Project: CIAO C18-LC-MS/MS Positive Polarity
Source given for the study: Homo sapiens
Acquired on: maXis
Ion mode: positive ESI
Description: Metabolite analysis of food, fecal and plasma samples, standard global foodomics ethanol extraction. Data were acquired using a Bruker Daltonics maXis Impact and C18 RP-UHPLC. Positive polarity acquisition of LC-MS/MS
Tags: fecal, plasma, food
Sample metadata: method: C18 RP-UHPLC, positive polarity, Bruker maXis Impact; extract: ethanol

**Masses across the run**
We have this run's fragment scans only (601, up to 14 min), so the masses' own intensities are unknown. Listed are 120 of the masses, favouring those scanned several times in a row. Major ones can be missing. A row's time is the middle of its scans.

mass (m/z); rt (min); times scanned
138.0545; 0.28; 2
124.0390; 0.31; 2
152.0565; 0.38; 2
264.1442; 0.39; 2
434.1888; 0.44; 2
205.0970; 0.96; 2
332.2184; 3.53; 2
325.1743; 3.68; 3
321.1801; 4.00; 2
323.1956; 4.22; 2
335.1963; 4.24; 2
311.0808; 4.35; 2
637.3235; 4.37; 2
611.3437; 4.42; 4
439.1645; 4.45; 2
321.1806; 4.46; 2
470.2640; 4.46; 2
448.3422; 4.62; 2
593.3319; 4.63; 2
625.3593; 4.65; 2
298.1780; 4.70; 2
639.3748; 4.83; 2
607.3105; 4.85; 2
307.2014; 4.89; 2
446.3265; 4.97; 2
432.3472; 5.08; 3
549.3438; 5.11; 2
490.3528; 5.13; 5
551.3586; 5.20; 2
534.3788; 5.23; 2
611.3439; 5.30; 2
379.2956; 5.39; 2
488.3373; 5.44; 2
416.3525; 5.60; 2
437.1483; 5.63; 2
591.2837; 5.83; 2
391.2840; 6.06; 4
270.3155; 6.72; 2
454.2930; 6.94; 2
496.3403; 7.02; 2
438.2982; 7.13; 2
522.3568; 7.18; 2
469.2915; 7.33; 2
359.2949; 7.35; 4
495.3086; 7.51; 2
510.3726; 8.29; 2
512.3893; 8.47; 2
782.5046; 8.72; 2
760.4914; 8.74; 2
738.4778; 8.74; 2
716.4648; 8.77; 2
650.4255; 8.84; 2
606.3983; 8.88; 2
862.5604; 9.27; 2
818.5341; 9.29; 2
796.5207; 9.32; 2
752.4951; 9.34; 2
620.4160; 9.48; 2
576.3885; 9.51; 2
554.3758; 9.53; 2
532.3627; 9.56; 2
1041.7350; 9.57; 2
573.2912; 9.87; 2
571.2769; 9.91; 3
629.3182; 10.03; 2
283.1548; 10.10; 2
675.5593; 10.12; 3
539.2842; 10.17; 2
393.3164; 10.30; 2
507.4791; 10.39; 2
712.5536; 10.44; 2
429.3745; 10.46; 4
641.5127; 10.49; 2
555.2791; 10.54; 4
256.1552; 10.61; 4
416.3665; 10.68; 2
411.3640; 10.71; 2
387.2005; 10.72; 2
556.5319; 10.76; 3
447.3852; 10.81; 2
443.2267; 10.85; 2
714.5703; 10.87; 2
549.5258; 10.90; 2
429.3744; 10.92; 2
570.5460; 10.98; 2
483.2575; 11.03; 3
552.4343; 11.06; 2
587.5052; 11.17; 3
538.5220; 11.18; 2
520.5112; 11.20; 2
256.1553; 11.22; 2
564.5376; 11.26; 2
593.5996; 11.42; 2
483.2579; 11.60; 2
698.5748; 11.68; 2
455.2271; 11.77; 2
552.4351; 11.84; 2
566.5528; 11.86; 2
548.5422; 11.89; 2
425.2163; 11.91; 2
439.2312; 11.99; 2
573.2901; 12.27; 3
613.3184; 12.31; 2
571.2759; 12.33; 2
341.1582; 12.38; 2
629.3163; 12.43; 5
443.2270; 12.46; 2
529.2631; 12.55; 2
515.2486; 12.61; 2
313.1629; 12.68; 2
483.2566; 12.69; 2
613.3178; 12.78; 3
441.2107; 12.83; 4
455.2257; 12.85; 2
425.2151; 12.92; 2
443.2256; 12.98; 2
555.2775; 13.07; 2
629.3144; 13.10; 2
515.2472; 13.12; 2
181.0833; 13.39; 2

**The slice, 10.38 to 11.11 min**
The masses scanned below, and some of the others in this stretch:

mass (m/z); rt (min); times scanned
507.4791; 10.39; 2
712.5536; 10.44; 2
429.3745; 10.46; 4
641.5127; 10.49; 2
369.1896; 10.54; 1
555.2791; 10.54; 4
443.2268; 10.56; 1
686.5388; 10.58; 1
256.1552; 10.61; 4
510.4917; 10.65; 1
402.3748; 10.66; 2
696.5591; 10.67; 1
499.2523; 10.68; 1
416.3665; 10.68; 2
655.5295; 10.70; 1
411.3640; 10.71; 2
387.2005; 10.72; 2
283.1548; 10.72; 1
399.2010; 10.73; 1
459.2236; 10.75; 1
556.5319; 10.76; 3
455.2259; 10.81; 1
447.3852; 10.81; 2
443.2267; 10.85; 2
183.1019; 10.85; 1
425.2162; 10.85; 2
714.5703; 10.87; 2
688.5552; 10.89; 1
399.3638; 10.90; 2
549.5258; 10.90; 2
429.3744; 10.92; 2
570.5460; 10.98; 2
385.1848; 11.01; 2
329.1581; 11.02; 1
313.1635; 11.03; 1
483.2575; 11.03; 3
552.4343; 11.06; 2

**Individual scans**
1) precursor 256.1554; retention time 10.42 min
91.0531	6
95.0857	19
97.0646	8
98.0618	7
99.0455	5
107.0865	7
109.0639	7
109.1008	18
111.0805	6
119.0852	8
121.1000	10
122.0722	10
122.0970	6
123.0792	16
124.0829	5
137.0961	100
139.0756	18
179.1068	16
Composition C13H22NO4+; not identified further. Confidence 0.97.
Assigned peaks: 91.0531 C7H7+; 95.0857 C7H11+; 97.0646 C6H9O+; 109.0639 C7H9O+; 109.1008 C8H13+; 111.0805 C7H11O+; 119.0852 C9H11+; 121.1000 C9H13+; 122.0722 C8H10O+•; 122.0970 C8H12N+; 137.0961 C9H13O+; 139.0756 C8H11O2+; 179.1068 C11H15O2+ (C2H7NO2 lost)

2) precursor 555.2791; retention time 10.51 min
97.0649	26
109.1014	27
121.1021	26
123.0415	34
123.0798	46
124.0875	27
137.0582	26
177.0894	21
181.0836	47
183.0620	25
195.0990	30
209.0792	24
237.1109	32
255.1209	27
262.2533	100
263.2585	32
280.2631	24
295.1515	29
By mass alone: 109.1014 C8H13+, 97.0649 C6H9O+.

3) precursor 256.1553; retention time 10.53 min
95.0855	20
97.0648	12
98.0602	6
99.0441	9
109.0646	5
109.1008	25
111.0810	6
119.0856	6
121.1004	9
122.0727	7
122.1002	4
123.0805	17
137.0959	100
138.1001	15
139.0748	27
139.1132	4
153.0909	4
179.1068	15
Composition C13H22NO4+; not identified further. Confidence 0.97.
Assigned peaks: 95.0855 C7H11+; 97.0648 C6H9O+; 98.0602 C5H8NO+; 99.0441 C5H7O2+; 109.0646 C7H9O+; 109.1008 C8H13+; 111.0810 C7H11O+; 119.0856 C9H11+; 121.1004 C9H13+; 137.0959 C9H13O+; 139.0748 C8H11O2+; 153.0909 C9H13O2+; 179.1068 C11H15O2+ (C2H7NO2 lost)

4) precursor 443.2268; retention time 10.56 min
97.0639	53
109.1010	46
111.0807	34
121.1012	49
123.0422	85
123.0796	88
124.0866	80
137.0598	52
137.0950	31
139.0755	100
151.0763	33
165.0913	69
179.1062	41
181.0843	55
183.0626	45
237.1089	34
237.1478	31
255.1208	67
Best ion formula, uncertain: C20H36NaO9+. A better scan would help confirm this. Confidence 0.69.
Assigned peaks: 97.0639 C6H9O+; 109.1010 C8H13+; 111.0807 C7H11O+; 121.1012 C9H13+; 137.0950 C9H13O+; 139.0755 C8H11O2+; 165.0913 C10H13O2+; 179.1062 C11H15O2+; 183.0626 C7H12NaO4+; 237.1478 C14H21O3+

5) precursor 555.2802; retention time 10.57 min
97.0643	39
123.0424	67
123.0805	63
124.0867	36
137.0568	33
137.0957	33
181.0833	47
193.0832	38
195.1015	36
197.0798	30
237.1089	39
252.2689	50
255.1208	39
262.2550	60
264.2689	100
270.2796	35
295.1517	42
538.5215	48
Unknown.

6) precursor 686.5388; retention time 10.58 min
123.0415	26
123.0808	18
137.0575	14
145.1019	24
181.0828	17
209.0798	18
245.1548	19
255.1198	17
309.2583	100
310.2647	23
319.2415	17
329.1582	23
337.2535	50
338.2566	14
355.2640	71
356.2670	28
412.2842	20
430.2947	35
Ion C42H72NO6+, likely [M+H]+ of C42H71NO6; structure open. Confidence 0.94. Likely class: Steroids and steroid derivatives.
Assigned peaks: 309.2583 C23H33+; 310.2647 C23H34+•; 319.2415 C24H31+; 337.2535 C24H33O+; 355.2640 C24H35O2+; 412.2842 C26H38NO3+; 430.2947 C26H40NO4+
Chance of each structure for C42H71NO6 [M+H]+: 0.22 CCCCCCCCCCCCCCCC(=O)OC1CCC2(C)C(CCC3C2CC(=O)C2(C)C(C(C)CCC(=O)NCC(=O)O)CCC32)C1 (in silico); 0.78 not listed

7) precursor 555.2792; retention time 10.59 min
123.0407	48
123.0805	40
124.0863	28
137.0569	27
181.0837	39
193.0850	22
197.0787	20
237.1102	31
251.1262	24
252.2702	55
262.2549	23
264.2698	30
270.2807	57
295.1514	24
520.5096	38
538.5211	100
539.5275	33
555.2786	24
By mass alone: 124.0863 C6H10N3+.

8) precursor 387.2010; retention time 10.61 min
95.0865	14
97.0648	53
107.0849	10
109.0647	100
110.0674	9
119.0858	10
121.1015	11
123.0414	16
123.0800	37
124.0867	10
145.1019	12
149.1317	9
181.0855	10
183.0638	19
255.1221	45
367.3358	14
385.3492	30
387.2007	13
Best ion formula, uncertain: C17H32NaO8+. A better scan would help confirm this. Confidence 0.60.
Assigned peaks: 97.0648 C6H9O+; 107.0849 C8H11+; 109.0647 C7H9O+; 119.0858 C9H11+; 121.1015 C9H13+; 149.1317 C11H17+; 183.0638 C9H11O4+; 387.2007 C17H32NaO8+ (precursor)

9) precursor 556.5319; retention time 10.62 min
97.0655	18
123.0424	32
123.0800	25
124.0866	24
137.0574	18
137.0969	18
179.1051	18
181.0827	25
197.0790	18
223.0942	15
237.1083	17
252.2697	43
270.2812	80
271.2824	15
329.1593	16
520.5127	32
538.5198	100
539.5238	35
Composition C34H70NO4+; not identified further. A better scan would help confirm this.

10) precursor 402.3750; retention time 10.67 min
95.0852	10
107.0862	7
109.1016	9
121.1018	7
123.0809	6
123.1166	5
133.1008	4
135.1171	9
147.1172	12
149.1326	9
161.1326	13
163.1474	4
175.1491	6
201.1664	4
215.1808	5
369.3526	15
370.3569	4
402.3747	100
Composition C27H48NO+; not identified further. Confidence 0.99. Likely class: Steroids and steroid derivatives.
Assigned peaks: 95.0852 C7H11+; 107.0862 C8H11+; 109.1016 C8H13+; 121.1018 C9H13+; 123.1166 C9H15+; 133.1008 C10H13+; 135.1171 C10H15+; 147.1172 C11H15+; 149.1326 C11H17+; 161.1326 C12H17+; 163.1474 C12H19+; 402.3747 C27H48NO+ (precursor)

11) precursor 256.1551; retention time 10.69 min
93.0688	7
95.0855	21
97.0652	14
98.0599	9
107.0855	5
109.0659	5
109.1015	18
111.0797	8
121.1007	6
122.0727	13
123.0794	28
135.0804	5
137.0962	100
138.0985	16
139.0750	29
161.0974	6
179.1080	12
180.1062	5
Composition C13H22NO4+; not identified further. Confidence 0.97.
Assigned peaks: 93.0688 C7H9+; 95.0855 C7H11+; 97.0652 C6H9O+; 98.0599 C5H8NO+; 107.0855 C8H11+; 109.1015 C8H13+; 111.0797 C7H11O+; 121.1007 C9H13+; 122.0727 C8H10O+•; 135.0804 C9H11O+; 137.0962 C9H13O+; 139.0750 C8H11O2+

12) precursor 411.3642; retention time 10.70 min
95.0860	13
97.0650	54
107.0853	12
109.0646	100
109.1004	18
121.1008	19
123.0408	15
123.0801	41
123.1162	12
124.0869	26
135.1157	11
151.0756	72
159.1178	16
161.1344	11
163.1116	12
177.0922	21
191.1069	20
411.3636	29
By mass alone: 163.1116 C11H15O+, 151.0756 C9H11O2+, 135.1157 C10H15+, 123.1162 C9H15+, 121.1008 C9H13+, 109.1004 C8H13+, 109.0646 C7H9O+, 107.0853 C8H11+, 97.0650 C6H9O+, 95.0860 C7H11+.

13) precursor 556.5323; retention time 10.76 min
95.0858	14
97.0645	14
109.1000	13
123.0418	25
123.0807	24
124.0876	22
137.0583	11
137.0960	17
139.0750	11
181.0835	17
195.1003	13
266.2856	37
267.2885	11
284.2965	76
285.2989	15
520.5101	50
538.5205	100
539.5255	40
Tentatively the lipid Cer 34:0;O3 (C34H69NO4, [M+H]+). Confidence 0.56.
Assigned peaks: 95.0858 C7H11+; 97.0645 C6H9O+; 109.1000 C8H13+; 137.0960 C9H13O+; 139.0750 C8H11O2+; 520.5101 C34H66NO2+ (2 H2O lost); 538.5205 C34H68NO3+ (H2O lost)

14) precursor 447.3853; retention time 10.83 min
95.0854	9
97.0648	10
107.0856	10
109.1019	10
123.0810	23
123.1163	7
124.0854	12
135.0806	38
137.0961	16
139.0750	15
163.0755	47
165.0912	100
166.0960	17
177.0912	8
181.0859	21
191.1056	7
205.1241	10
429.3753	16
Ion C29H51O3+, likely [M+H]+ of C29H50O3; structure open. Confidence 0.86. Likely class: Prenol lipids.
Assigned peaks: 95.0854 C7H11+; 97.0648 C6H9O+; 107.0856 C8H11+; 123.1163 C9H15+; 135.0806 C9H11O+; 137.0961 C9H13O+; 139.0750 C8H11O2+; 163.0755 C10H11O2+; 165.0912 C10H13O2+; 177.0912 C11H13O2+; 191.1056 C12H15O2+
Chance of each structure for C29H50O3 [M+H]+: 0.30 Tocopherylquinone, CC1=C(C)C(=O)C(CCC(C)(O)CCCC(C)CCCC(C)CCCC(C)C)=C(C)C1=O; 0.16 Cc1c(O)c(C)c2c(c1CO)OC(C)(CCCC(C)CCCC(C)CCCC(C)C)CC2; 0.09 CC1=C(C)C2(O)OC(C)(CCCC(C)CCCC(C)CCCC(C)C)CCC2=C(C)C1=O; 0.09 CC1=C(C)C2=C(CCC(C)(CCCC(C)CCCC(C)CCCC(C)C)O2)C(C)(O)C1=O; 0.07 CCCCCCCCCCCCCCCCC1(C)CCC2=C(C)C(=O)C(C)=C(C)C2(O)O1; 0.29 not listed

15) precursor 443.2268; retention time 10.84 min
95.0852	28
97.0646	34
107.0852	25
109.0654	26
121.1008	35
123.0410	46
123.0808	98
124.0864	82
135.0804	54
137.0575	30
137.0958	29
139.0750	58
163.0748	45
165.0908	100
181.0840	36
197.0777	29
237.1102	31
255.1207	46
Best ion formula, uncertain: C20H36NaO9+. A better scan would help confirm this. Confidence 0.57.
Assigned peaks: 95.0852 C7H11+; 97.0646 C6H9O+; 107.0852 C8H11+; 109.0654 C7H9O+; 121.1008 C9H13+; 135.0804 C9H11O+; 137.0958 C9H13O+; 139.0750 C8H11O2+; 163.0748 C10H11O2+; 165.0908 C10H13O2+

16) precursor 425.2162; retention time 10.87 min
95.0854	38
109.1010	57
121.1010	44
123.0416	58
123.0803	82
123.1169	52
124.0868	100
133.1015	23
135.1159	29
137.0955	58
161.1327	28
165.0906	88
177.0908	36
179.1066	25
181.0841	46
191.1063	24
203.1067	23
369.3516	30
By mass alone: 161.1327 C12H17+, 135.1159 C10H15+, 133.1015 C10H13+, 123.1169 C9H15+, 121.1010 C9H13+, 109.1010 C8H13+, 95.0854 C7H11+.

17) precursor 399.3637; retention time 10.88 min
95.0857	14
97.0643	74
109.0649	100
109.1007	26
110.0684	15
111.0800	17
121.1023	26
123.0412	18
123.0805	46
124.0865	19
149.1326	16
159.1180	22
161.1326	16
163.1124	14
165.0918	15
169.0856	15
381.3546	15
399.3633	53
[M+H]+ of C28H46O; best candidate, uncertain: campest-4-en-3-one, CC(C)C(C)CCC(C)C1CCC2C3CCC4=CC(=O)CCC4(C)C3CCC12C. Confidence 0.62.
Assigned peaks: 95.0857 C7H11+; 97.0643 C6H9O+; 109.0649 C7H9O+; 109.1007 C8H13+; 111.0800 C7H11O+; 149.1326 C11H17+; 161.1326 C12H17+; 399.3633 C28H47O+ (precursor)
Chance of each structure for C28H46O [M+H]+: 0.62 campest-4-en-3-one, CC(C)C(C)CCC(C)C1CCC2C3CCC4=CC(=O)CCC4(C)C3CCC12C; 0.03 CCC(C)CCCC(C)C1CCC2C3CCC4=CC(=O)CCC4(C)C3CCC12C; 0.35 not listed

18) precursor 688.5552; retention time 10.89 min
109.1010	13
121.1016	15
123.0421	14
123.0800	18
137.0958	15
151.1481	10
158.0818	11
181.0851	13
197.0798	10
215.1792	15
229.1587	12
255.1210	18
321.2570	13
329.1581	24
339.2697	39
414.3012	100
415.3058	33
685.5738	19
Ion C42H74NO6+, likely [M+H]+ of C42H73NO6; structure open. Confidence 0.93. Likely class: Steroids and steroid derivatives.
Assigned peaks: 109.1010 C8H13+; 121.1016 C9H13+; 137.0958 C9H13O+; 151.1481 C11H19+; 215.1792 C16H23+; 229.1587 C16H21O+; 321.2570 C24H33+; 414.3012 C26H40NO3+
Chance of each structure for C42H73NO6 [M+H]+: 0.43 CCCCCCCCCCCCCCCC(=O)OC1CCC2(C)C(CCC3C2CC(O)C2(C)C(C(C)CCC(=O)NCC(=O)O)CCC32)C1; 0.03 CCCCCCCCCCCCCCCC(=O)OC1CC2C(CCC3CC(O)CCC32C)C2CCC(C(C)CCC(=O)NCC(=O)O)C12C (in silico); 0.03 CCCCCCCCCCCCCCCC(=O)OC1CC2CC(O)CCC2(C)C2CCC3(C)C(C(C)CCC(=O)NCC(=O)O)CCC3C12 (in silico); 0.51 not listed

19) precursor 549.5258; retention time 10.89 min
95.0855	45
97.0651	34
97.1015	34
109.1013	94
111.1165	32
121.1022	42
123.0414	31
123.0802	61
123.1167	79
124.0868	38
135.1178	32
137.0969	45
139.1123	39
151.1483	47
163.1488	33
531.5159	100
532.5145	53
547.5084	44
Mass differences fit H2O to 531.5159. By mass alone: 151.1483 C11H19+, 139.1123 C9H15O+, 123.1167 C9H15+, 111.1165 C8H15+, 109.1013 C8H13+, 97.1015 C7H13+, 97.0651 C6H9O+, 95.0855 C7H11+.

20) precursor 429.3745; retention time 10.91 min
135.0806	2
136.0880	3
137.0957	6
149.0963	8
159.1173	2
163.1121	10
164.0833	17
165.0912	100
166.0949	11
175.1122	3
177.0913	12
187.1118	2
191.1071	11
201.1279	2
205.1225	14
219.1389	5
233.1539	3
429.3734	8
Ion C29H49O2+, likely [M+H]+ of C29H48O2; structure open. Confidence 0.74. Likely class: Prenol lipids.
Assigned peaks: 137.0957 C9H13O+; 149.0963 C10H13O+; 163.1121 C11H15O+; 164.0833 C10H12O2+•; 165.0912 C10H13O2+; 177.0913 C11H13O2+; 191.1071 C12H15O2+; 205.1225 C13H17O2+; 429.3734 C29H49O2+ (precursor)

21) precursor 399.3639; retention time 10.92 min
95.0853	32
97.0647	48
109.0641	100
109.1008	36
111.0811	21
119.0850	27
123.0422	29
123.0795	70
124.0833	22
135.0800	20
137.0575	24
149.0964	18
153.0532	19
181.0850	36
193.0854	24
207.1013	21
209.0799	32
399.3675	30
Ion C28H47O+, likely [M+H]+ of C28H46O; structure open. A better scan would help confirm this. Confidence 0.87.
Assigned peaks: 95.0853 C7H11+; 97.0647 C6H9O+; 109.0641 C7H9O+; 109.1008 C8H13+; 111.0811 C7H11O+; 119.0850 C9H11+; 135.0800 C9H11O+; 149.0964 C10H13O+
Chance of each structure for C28H46O [M+H]+: 0.09 campest-4-en-3-one, CC(C)C(C)CCC(C)C1CCC2C3CCC4=CC(=O)CCC4(C)C3CCC12C; 0.07 C=C1CCC(O)CC1=CC=C1CCCC2(C)C1CC(C)C2C(C)CCCC(C)C; 0.05 22-Dihydroergocalciferol, C=C1CCC(O)CC1=CC=C1CCCC2(C)C1CCC2C(C)CCC(C)C(C)C; 0.03 CC(C)CCCC(C)C1CCC2C3CC(C)C4=CC(=O)CCC4(C)C3CCC12C; 0.03 CC(C)CCCC(C)C1CCC2C3C(C)CC4=CC(=O)CCC4(C)C3CCC12C; 0.73 not listed

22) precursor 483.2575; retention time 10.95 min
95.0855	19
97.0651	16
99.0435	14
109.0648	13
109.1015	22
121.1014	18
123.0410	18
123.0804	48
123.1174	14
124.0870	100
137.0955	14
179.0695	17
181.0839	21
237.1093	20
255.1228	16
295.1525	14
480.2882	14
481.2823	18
By mass alone: 123.1174 C9H15+, 121.1014 C9H13+, 109.1015 C8H13+, 109.0648 C7H9O+, 97.0651 C6H9O+, 95.0855 C7H11+.

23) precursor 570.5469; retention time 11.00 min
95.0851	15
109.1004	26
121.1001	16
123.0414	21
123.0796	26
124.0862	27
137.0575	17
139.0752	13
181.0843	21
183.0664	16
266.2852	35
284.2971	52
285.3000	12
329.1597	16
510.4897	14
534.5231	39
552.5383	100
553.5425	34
Best ion formula, uncertain: C35H72NO4+.

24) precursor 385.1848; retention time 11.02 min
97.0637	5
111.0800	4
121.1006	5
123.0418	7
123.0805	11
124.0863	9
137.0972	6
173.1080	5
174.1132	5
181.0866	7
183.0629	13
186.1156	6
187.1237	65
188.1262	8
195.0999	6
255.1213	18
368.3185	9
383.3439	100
By mass alone: 124.0863 C6H10N3+, 121.1006 C9H13+.

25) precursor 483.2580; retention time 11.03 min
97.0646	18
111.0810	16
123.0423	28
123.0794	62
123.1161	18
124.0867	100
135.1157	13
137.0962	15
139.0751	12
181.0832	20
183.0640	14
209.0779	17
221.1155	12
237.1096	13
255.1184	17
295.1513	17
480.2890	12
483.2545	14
By mass alone: 137.0962 C9H13O+, 135.1157 C10H15+, 123.1161 C9H15+, 111.0810 C7H11O+, 97.0646 C6H9O+.

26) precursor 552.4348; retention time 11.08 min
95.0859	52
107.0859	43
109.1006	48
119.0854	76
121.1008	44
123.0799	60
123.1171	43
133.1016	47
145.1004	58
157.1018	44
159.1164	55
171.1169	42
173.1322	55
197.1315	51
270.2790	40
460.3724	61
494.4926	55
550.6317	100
By mass alone: 173.1322 C13H17+, 171.1169 C13H15+, 159.1164 C12H15+, 145.1004 C11H13+, 133.1016 C10H13+, 123.1171 C9H15+, 121.1008 C9H13+, 119.0854 C9H11+, 109.1006 C8H13+, 107.0859 C8H11+, 95.0859 C7H11+.

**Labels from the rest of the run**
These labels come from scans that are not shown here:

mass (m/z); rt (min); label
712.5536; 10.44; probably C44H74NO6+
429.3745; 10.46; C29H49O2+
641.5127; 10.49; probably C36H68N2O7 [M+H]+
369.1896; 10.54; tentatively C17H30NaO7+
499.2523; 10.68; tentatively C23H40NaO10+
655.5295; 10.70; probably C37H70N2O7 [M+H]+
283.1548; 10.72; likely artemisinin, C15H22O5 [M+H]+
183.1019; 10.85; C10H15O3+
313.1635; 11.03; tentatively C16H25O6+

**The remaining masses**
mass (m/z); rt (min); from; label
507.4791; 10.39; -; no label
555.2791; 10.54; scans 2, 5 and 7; no label
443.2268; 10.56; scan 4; tentatively C20H36NaO9+
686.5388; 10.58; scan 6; probably C42H71NO6 [M+H]+
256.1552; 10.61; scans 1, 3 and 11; C13H22NO4+
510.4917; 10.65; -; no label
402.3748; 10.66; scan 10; C27H48NO+
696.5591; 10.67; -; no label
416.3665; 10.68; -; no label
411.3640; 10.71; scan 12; no label
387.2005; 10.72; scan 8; tentatively C17H32NaO8+
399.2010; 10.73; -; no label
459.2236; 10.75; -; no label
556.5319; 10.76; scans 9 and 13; tentatively Cer 34:0;O3, C34H69NO4 [M+H]+
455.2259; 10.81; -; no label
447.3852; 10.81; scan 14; probably C29H50O3 [M+H]+
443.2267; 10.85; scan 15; tentatively C20H36NaO9+
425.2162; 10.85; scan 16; no label
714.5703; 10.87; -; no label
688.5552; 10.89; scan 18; probably C42H73NO6 [M+H]+
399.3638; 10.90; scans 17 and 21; tentatively campest-4-en-3-one, C28H46O [M+H]+
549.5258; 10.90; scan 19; no label
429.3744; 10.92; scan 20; probably C29H48O2 [M+H]+
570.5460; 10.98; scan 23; tentatively C35H72NO4+
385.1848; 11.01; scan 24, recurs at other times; no label (perhaps background, or a peak's tail)
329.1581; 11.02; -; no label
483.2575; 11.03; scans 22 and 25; no label
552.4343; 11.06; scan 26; no label